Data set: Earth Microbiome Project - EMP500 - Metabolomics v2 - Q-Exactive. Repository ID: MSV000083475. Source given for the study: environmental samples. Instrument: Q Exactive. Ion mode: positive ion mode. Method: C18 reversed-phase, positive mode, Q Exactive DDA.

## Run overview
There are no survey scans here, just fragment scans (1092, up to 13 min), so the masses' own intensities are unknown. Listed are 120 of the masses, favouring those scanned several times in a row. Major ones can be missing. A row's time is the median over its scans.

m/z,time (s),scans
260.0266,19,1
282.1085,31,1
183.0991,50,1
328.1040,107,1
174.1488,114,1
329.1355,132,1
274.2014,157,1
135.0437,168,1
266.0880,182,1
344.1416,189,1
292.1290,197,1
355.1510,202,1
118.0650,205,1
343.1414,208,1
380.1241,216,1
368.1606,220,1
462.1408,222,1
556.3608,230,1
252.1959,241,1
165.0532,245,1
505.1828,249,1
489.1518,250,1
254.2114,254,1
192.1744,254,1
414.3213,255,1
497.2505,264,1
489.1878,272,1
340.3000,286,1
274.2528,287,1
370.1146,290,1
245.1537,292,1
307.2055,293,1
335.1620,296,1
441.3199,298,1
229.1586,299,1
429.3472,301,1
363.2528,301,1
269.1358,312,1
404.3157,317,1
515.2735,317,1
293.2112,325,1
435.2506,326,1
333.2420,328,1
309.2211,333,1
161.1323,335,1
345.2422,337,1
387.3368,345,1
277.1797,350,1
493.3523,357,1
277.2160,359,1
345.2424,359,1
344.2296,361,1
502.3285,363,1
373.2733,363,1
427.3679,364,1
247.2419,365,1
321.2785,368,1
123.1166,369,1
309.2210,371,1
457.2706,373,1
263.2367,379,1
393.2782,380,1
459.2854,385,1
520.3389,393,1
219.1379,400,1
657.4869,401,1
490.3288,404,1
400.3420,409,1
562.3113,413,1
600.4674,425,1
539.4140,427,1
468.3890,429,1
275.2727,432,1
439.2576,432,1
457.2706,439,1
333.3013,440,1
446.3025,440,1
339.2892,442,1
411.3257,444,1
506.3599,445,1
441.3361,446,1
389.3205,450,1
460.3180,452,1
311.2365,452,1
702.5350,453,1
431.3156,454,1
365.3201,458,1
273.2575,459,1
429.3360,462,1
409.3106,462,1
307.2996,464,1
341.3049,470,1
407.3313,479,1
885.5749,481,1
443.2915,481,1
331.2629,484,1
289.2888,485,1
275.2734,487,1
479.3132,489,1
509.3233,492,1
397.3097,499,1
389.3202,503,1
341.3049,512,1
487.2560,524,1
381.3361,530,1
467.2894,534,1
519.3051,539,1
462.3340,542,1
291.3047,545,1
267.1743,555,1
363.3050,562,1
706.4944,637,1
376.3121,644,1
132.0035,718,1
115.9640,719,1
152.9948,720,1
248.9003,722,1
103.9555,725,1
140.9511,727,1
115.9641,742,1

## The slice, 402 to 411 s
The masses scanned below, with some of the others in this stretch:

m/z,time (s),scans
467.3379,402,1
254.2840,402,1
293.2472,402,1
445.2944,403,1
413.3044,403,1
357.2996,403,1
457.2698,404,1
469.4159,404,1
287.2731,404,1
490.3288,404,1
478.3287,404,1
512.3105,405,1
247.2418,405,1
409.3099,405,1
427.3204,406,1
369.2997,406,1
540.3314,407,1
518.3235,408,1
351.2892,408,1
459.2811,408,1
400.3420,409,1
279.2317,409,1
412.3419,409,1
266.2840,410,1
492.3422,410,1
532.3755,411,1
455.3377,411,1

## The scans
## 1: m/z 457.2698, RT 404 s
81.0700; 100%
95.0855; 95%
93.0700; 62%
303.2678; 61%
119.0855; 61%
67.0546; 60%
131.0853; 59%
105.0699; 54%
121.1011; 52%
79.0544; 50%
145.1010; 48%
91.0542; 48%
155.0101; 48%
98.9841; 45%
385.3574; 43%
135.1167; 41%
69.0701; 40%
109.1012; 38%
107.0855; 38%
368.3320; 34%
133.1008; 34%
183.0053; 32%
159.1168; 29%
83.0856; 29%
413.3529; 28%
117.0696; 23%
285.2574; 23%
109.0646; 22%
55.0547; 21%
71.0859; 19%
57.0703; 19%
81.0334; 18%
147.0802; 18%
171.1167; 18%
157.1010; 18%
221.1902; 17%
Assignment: Fragments with one fitting formula: 171.1167 C13H15+, 159.1168 C12H15+, 157.1010 C12H13+, 145.1010 C11H13+, 135.1167 C10H15+, 133.1008 C10H13+, 131.0853 C10H11+, 119.0855 C9H11+, 117.0696 C9H9+, 109.1012 C8H13+, 109.0646 C7H9O+, 107.0855 C8H11+, 105.0699 C8H9+, 95.0855 C7H11+, 93.0700 C7H9+, 91.0542 C7H7+, 83.0856 C6H11+, 81.0700 C6H9+, 81.0334 C5H5O+, 79.0544 C6H7+, 71.0859 C5H11+, 69.0701 C5H9+, 67.0546 C5H7+. Tentative formulas, best first: C26H37N2O5+, score 0.42; C24H42O6P+, score 0.16. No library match.

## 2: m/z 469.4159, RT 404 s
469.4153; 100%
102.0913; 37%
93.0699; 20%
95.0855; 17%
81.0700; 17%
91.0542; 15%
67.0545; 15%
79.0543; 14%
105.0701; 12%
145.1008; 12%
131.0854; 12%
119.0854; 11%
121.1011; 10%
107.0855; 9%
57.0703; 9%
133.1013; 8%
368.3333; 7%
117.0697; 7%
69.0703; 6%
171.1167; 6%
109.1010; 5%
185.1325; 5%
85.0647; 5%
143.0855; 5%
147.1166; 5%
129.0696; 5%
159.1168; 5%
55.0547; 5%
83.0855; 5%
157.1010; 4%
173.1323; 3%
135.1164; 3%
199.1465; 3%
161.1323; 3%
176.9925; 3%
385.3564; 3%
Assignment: Fragments with one fitting formula: 173.1323 C13H17+, 171.1167 C13H15+, 161.1323 C12H17+, 159.1168 C12H15+, 157.1010 C12H13+, 147.1166 C11H15+, 145.1008 C11H13+, 143.0855 C11H11+, 135.1164 C10H15+, 133.1013 C10H13+, 131.0854 C10H11+, 129.0696 C10H9+, 119.0854 C9H11+, 117.0697 C9H9+, 109.1010 C8H13+, 107.0855 C8H11+, 105.0701 C8H9+, 102.0913 C5H12NO+, 95.0855 C7H11+, 93.0699 C7H9+, 91.0542 C7H7+, 85.0647 C5H9O+, 83.0855 C6H11+, 81.0700 C6H9+, 79.0543 C6H7+, 69.0703 C5H9+, 67.0545 C5H7+, 57.0703 C4H9+, 55.0547 C4H7+. Tentative formulas, best first: C31H53N2O+, score 0.23. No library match.

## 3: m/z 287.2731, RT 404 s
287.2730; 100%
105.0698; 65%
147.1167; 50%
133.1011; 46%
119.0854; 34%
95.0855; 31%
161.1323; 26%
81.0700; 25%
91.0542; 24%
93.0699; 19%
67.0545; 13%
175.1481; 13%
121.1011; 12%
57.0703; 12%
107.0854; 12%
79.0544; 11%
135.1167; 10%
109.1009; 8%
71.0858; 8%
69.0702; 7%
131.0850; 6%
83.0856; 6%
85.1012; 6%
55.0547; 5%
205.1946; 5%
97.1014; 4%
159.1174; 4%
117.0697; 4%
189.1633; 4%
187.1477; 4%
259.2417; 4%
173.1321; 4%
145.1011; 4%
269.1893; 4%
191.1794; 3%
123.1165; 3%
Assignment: The ion is C21H35+.
Peaks: 55.0547 C4H7+ | 57.0703 C4H9+ | 67.0545 C5H7+ | 69.0702 C5H9+ | 71.0858 C5H11+ | 79.0544 C6H7+ | 81.0700 C6H9+ | 83.0856 C6H11+ | 85.1012 C6H13+ | 91.0542 C7H7+ | 93.0699 C7H9+ | 95.0855 C7H11+ | 97.1014 C7H13+ | 105.0698 C8H9+ | 107.0854 C8H11+ | 109.1009 C8H13+ | 117.0697 C9H9+ | 119.0854 C9H11+ | 123.1165 C9H15+ | 131.0850 C10H11+ | 133.1011 C10H13+ | 135.1167 C10H15+ | 145.1011 C11H13+ | 147.1167 C11H15+ | 159.1174 C12H15+ | 161.1323 C12H17+ | 173.1321 C13H17+ | 175.1481 C13H19+ | 187.1477 C14H19+ | 189.1633 C14H21+ loss of C7H14 | 191.1794 C14H23+ loss of C7H12 | 205.1946 C15H25+ loss of C6H10 | 259.2417 C19H31+ loss of C2H4 | 287.2730 precursor

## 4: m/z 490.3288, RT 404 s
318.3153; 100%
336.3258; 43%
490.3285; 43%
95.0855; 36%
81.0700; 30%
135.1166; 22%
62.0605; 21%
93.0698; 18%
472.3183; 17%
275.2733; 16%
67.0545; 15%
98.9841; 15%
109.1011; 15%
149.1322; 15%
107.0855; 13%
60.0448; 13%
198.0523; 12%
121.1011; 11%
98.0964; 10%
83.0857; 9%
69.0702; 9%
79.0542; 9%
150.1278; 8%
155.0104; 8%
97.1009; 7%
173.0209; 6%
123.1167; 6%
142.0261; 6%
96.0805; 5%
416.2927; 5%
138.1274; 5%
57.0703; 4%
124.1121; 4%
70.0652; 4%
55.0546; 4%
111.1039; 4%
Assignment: Likely formula C25H48NO6P ([M+H]+, ion C25H49NO6P+). Class: Glycerophospholipids.
Peaks: 55.0546 C4H7+ | 57.0703 C4H9+ | 60.0448 C2H6NO+ | 62.0605 C2H8NO+ | 67.0545 C5H7+ | 69.0702 C5H9+ | 70.0652 C4H8N+ | 79.0542 C6H7+ | 81.0700 C6H9+ | 83.0857 C6H11+ | 93.0698 C7H9+ | 95.0855 C7H11+ | 96.0805 C6H10N+ | 97.1009 C7H13+ | 98.0964 C6H12N+ | 98.9841 H4O4P+ | 107.0855 C8H11+ | 109.1011 C8H13+ | 123.1167 C9H15+ | 124.1121 C8H14N+ | 135.1166 C10H15+ | 138.1274 C9H16N+ | 142.0261 C2H9NO4P+ | 149.1322 C11H17+ | 150.1278 C10H16N+ | 155.0104 C3H8O5P+ | 173.0209 C3H10O6P+ | 198.0523 C5H13NO5P+ | 275.2733 C20H35+ | 318.3153 C22H40N+ | 336.3258 C22H42NO+ | 416.2927 C22H43NO4P+ loss of C3H6O2 | 472.3183 C25H47NO5P+ loss of H2O | 490.3285 precursor
Structure candidates for C25H48NO6P [M+H]+, most likely first: CCCCCC=CCC=CCC=CCCCCCCCNCCOP(=O)(O)OCC(O)CO (in silico) (6%) | other (94%)

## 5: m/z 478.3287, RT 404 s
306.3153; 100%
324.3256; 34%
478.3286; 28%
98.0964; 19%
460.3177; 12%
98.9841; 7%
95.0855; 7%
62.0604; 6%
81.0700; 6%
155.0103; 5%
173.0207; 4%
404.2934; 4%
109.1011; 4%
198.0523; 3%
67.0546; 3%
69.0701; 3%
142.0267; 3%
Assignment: Probably LPE O-19:2, C24H48NO6P, as [M+H]+.
Peaks: 62.0604 C2H8NO+ | 81.0700 C6H9+ | 95.0855 C7H11+ | 98.0964 C6H12N+ | 98.9841 H4O4P+ | 155.0103 C3H8O5P+ | 173.0207 C3H10O6P+ | 306.3153 C21H40N+ | 324.3256 C21H42NO+ | 460.3177 C24H47NO5P+ loss of H2O | 478.3286 precursor

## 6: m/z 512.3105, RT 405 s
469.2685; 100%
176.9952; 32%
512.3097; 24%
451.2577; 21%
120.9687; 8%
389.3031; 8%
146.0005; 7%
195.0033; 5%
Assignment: Appears at about the same time as scan 4, and the two masses fit one molecule, C25H48NO6P, as [M+H]+ there and [M+Na]+ here. Tentatively CCCCCCCCC=CCCCCCCCCC#COCC(O)COP(=O)(O)OCCN or a related isomer (C25H48NO6P, [M+Na]+). Class: Glycerophospholipids.
Peaks: 120.9687 C2H2O4P+ | 146.0005 C4H5NO3P+ | 195.0033 C3H9NaO6P+ | 389.3031 C23H42NaO3+ | 451.2577 C23H41NaO5P+ loss of C2H7NO | 469.2685 C23H43NaO6P+ loss of C2H5N | 512.3097 precursor

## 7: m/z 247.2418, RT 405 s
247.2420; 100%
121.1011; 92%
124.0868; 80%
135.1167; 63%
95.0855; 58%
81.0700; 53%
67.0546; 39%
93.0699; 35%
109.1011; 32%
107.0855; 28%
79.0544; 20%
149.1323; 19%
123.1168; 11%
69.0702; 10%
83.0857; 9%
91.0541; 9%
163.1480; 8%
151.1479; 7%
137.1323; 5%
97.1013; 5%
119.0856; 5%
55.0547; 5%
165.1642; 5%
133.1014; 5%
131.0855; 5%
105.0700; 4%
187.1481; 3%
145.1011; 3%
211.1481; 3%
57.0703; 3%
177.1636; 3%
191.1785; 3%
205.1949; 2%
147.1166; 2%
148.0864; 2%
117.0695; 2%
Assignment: The ion is C18H31+.
Peaks: 55.0547 C4H7+ | 67.0546 C5H7+ | 69.0702 C5H9+ | 79.0544 C6H7+ | 81.0700 C6H9+ | 83.0857 C6H11+ | 91.0541 C7H7+ | 93.0699 C7H9+ | 95.0855 C7H11+ | 97.1013 C7H13+ | 105.0700 C8H9+ | 107.0855 C8H11+ | 109.1011 C8H13+ | 119.0856 C9H11+ | 123.1168 C9H15+ | 133.1014 C10H13+ | 135.1167 C10H15+ | 137.1323 C10H17+ | 149.1323 C11H17+ loss of C7H14 | 151.1479 C11H19+ loss of C7H12 | 163.1480 C12H19+ loss of C6H12 | 165.1642 C12H21+ loss of C6H10 | 247.2420 precursor

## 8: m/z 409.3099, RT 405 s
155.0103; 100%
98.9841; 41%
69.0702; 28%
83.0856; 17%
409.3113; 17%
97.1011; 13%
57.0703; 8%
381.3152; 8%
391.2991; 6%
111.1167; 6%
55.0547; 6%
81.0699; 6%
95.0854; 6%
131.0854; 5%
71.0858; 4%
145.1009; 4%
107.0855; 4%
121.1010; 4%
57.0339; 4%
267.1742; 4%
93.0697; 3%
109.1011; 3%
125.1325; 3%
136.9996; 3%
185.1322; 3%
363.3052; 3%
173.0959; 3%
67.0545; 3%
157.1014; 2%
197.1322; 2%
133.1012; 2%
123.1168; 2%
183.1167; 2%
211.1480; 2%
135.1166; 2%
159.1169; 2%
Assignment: Ion formula probably C28H41O2+. This scan alone may not settle the call. Some main peaks are unassigned, so the spectrum may be mixed.

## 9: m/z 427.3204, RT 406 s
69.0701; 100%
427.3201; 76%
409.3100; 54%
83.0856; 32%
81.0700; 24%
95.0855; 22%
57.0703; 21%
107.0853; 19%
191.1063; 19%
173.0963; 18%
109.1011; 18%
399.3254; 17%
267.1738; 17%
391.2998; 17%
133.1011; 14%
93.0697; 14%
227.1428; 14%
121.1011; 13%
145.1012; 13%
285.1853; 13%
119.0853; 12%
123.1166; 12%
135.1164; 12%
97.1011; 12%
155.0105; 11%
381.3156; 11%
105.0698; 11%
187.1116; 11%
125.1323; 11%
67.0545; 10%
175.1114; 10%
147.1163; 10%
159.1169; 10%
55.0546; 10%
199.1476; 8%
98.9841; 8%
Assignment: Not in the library, but it fragments like Ergosterol peroxide (CC(C)C(C)C=CC(C)C1CCC2C1(C)CCC1C23C=CC2(CC(O)CCC12C)OO3) offset by -2.0157 = -H2. That gives C28H42O3 ([M+H]+). The formula is firmer than the structure.
Peaks: 55.0546 C4H7+ | 57.0703 C4H9+ | 67.0545 C5H7+ | 69.0701 C5H9+ | 81.0700 C6H9+ | 83.0856 C6H11+ | 93.0697 C7H9+ | 95.0855 C7H11+ | 97.1011 C7H13+ | 105.0698 C8H9+ | 107.0853 C8H11+ | 109.1011 C8H13+ | 119.0853 C9H11+ | 123.1166 C9H15+ | 133.1011 C10H13+ | 135.1164 C10H15+ | 145.1012 C11H13+ | 147.1163 C11H15+ | 159.1169 C12H15+ | 173.0963 C12H13O+ | 175.1114 C12H15O+ | 187.1116 C13H15O+ | 191.1063 C12H15O2+ | 199.1476 C15H19+ | 267.1738 C19H23O+ | 391.2998 C28H39O+ loss of 2 H2O | 409.3100 C28H41O2+ loss of H2O | 427.3201 precursor

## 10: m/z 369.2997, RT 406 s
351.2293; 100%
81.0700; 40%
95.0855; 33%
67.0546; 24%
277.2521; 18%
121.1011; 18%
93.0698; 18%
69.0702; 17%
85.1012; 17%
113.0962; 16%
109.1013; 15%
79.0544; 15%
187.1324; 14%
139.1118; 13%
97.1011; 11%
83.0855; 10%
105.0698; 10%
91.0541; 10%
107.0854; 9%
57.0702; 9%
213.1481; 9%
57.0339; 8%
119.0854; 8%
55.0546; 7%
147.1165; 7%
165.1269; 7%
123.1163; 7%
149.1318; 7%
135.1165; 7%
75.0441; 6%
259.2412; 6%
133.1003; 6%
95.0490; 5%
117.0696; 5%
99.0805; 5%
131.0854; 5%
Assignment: Ion formula probably C22H41O4+.
Peaks: 55.0546 C4H7+ | 57.0339 C3H5O+ | 57.0702 C4H9+ | 67.0546 C5H7+ | 69.0702 C5H9+ | 75.0441 C3H7O2+ | 79.0544 C6H7+ | 81.0700 C6H9+ | 83.0855 C6H11+ | 85.1012 C6H13+ | 91.0541 C7H7+ | 93.0698 C7H9+ | 95.0490 C6H7O+ | 95.0855 C7H11+ | 97.1011 C7H13+ | 99.0805 C6H11O+ | 105.0698 C8H9+ | 107.0854 C8H11+ | 109.1013 C8H13+ | 113.0962 C7H13O+ | 117.0696 C9H9+ | 119.0854 C9H11+ | 123.1163 C9H15+ | 131.0854 C10H11+ | 133.1003 C10H13+ | 135.1165 C10H15+ | 139.1118 C9H15O+ | 147.1165 C11H15+ | 149.1318 C11H17+ | 165.1269 C11H17O+ | 187.1324 C10H19O3+ | 213.1481 C12H21O3+ | 259.2412 C19H31+ | 277.2521 C19H33O+ loss of C3H8O3

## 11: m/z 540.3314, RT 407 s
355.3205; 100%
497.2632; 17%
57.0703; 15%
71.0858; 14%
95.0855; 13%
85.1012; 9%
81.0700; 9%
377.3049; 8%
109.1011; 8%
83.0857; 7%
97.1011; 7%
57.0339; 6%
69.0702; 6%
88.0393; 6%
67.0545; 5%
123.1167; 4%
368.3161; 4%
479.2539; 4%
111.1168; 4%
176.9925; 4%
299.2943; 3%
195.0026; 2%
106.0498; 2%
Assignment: The ion is C25H51NO9P+. Class: Glycerophospholipids.
Peaks: 57.0339 C3H5O+ | 57.0703 C4H9+ | 67.0545 C5H7+ | 69.0702 C5H9+ | 71.0858 C5H11+ | 81.0700 C6H9+ | 83.0857 C6H11+ | 85.1012 C6H13+ | 88.0393 C3H6NO2+ | 95.0855 C7H11+ | 97.1011 C7H13+ | 109.1011 C8H13+ | 123.1167 C9H15+ | 355.3205 C22H43O3+ | 368.3161 C22H42NO3+ | 377.3049 C24H41O3+

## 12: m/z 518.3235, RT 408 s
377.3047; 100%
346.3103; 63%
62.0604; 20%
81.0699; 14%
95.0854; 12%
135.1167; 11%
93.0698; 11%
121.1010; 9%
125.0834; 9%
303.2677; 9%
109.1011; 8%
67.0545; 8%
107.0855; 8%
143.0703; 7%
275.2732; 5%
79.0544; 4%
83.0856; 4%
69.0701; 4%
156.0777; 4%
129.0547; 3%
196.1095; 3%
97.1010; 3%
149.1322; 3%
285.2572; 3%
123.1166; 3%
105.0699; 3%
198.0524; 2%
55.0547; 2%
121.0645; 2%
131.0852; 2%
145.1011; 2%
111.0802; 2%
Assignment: LPE 21:3, C26H48NO7P, [M+H]+; lysophosphatidylethanolamine by its class-specific fragments.
Peaks: 62.0604 C2H8NO+ | 67.0545 C5H7+ | 79.0544 C6H7+ | 81.0699 C6H9+ | 83.0856 C6H11+ | 93.0698 C7H9+ | 95.0854 C7H11+ | 107.0855 C8H11+ | 109.1011 C8H13+ | 135.1167 C10H15+ | 143.0703 C7H11O3+ | 275.2732 C20H35+ | 303.2677 C21H35O+ | 346.3103 C23H40NO+ | 377.3047 C24H41O3+

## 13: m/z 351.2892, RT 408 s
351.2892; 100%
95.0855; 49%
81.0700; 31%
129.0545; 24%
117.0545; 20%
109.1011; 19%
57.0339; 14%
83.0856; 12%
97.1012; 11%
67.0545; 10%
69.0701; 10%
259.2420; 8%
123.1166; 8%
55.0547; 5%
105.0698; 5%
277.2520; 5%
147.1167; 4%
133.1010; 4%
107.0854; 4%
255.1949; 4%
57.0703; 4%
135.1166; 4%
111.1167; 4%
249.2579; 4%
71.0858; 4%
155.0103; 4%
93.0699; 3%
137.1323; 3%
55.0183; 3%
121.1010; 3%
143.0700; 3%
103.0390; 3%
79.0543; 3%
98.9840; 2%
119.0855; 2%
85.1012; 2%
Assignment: Likely formula C22H40O4 ([M+H-H2O]+, ion C22H39O3+).
Peaks: 55.0183 C3H3O+ | 55.0547 C4H7+ | 57.0339 C3H5O+ | 57.0703 C4H9+ | 67.0545 C5H7+ | 69.0701 C5H9+ | 71.0858 C5H11+ | 79.0543 C6H7+ | 81.0700 C6H9+ | 83.0856 C6H11+ | 85.1012 C6H13+ | 93.0699 C7H9+ | 95.0855 C7H11+ | 97.1012 C7H13+ | 103.0390 C4H7O3+ | 105.0698 C8H9+ | 107.0854 C8H11+ | 109.1011 C8H13+ | 111.1167 C8H15+ | 117.0545 C5H9O3+ | 119.0855 C9H11+ | 123.1166 C9H15+ | 129.0545 C6H9O3+ | 133.1010 C10H13+ | 135.1166 C10H15+ | 137.1323 C10H17+ | 143.0700 C7H11O3+ | 147.1167 C11H15+ | 249.2579 C18H33+ | 255.1949 C15H27O3+ loss of C7H12 | 259.2420 C19H31+ loss of C3H8O3 | 277.2520 C19H33O+ loss of C3H6O2 | 351.2892 precursor

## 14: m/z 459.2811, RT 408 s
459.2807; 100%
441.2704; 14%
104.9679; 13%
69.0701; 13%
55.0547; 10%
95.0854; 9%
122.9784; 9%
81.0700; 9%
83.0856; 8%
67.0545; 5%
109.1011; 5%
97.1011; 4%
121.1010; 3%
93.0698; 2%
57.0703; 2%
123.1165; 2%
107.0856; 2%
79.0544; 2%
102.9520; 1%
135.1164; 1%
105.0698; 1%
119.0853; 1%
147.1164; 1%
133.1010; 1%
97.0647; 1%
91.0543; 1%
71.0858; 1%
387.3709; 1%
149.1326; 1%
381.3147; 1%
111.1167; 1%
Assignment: Losses from the precursor: H2O to 441.2704. Fragments with one fitting formula: 149.1326 C11H17+, 147.1164 C11H15+, 135.1164 C10H15+, 133.1010 C10H13+, 123.1165 C9H15+, 119.0853 C9H11+, 109.1011 C8H13+, 107.0856 C8H11+, 105.0698 C8H9+, 97.1011 C7H13+, 97.0647 C6H9O+, 95.0854 C7H11+, 93.0698 C7H9+, 91.0543 C7H7+, 83.0856 C6H11+, 81.0700 C6H9+, 79.0544 C6H7+, 71.0858 C5H11+, 69.0701 C5H9+, 67.0545 C5H7+. No formula scored well. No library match.

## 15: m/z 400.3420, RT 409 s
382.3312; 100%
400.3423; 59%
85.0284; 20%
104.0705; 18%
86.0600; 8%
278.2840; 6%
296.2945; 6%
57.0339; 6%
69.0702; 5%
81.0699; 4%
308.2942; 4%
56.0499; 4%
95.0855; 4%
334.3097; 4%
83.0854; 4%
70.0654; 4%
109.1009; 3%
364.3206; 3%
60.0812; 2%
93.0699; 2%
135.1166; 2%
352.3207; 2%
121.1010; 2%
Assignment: The ion is C23H46NO4+.
Peaks: 56.0499 C3H6N+ | 57.0339 C3H5O+ | 69.0702 C5H9+ | 81.0699 C6H9+ | 85.0284 C4H5O2+ | 86.0600 C4H8NO+ | 95.0855 C7H11+ | 104.0705 C4H10NO2+ | 278.2840 C19H36N+ | 296.2945 C19H38NO+ | 308.2942 C20H38NO+ loss of C3H8O3 | 334.3097 C22H40NO+ | 382.3312 C23H44NO3+ loss of H2O | 400.3423 precursor

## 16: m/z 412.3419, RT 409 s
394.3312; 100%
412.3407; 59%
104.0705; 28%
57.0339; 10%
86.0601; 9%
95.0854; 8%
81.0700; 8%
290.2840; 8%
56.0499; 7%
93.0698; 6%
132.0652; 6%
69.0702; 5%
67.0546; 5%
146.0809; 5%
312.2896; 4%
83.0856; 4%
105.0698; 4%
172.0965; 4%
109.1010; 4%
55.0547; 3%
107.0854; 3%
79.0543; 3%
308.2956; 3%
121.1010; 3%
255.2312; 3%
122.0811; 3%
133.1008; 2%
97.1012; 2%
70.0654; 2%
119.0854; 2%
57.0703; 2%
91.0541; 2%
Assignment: The ion is C24H46NO4+.
Peaks: 56.0499 C3H6N+ | 57.0339 C3H5O+ | 67.0546 C5H7+ | 69.0702 C5H9+ | 81.0700 C6H9+ | 86.0601 C4H8NO+ | 93.0698 C7H9+ | 95.0854 C7H11+ | 104.0705 C4H10NO2+ | 132.0652 C5H10NO3+ | 146.0809 C6H12NO3+ | 290.2840 C20H36N+ | 312.2896 C19H38NO2+ | 394.3312 C24H44NO3+ loss of H2O | 412.3407 precursor

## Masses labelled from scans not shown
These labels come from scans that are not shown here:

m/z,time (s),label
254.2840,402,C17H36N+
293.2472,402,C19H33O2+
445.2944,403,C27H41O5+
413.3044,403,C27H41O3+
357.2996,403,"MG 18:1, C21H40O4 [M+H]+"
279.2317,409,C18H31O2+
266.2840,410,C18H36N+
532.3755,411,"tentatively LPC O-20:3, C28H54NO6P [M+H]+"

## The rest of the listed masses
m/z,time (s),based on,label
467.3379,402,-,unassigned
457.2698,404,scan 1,unassigned
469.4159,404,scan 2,unassigned
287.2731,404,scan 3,C21H35+
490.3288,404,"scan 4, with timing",probably [M+H]+ of the molecule that gives 512.3105 (tentatively CCCCCCCCC=CCCCCCCCCC#COCC(O)COP(=O)(O)OCCN or an isomer)
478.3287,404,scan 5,"likely LPE O-19:2, C24H48NO6P [M+H]+"
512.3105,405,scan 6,"tentatively CCCCCCCCC=CCCCCCCCCC#COCC(O)COP(=O)(O)OCCN or an isomer, C25H48NO6P [M+Na]+"
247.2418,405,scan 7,C18H31+
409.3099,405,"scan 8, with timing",probably [M+H-H2O]+ of the molecule that gives 427.3204 (C28H42O3)
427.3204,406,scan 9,probably C28H42O3 [M+H]+
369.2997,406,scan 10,tentatively C22H41O4+
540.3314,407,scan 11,C25H51NO9P+
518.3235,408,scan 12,"LPE 21:3, C26H48NO7P [M+H]+"
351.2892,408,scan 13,probably C22H40O4 [M+H-H2O]+
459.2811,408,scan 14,unassigned
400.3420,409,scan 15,C23H46NO4+
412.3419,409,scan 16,C24H46NO4+
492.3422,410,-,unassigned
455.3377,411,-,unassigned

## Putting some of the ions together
- At 405 s, 2 masses probably come from one molecule, tentatively CCCCCCCCC=CCCCCCCCCC#COCC(O)COP(=O)(O)OCCN or an isomer (C25H48NO6P): 512.3105 [M+Na]+ and 490.3288 [M+H]+.
- At 406 s, 2 masses probably come from one molecule, C28H42O3: 427.3204 [M+H]+ and 409.3099 [M+H-H2O]+.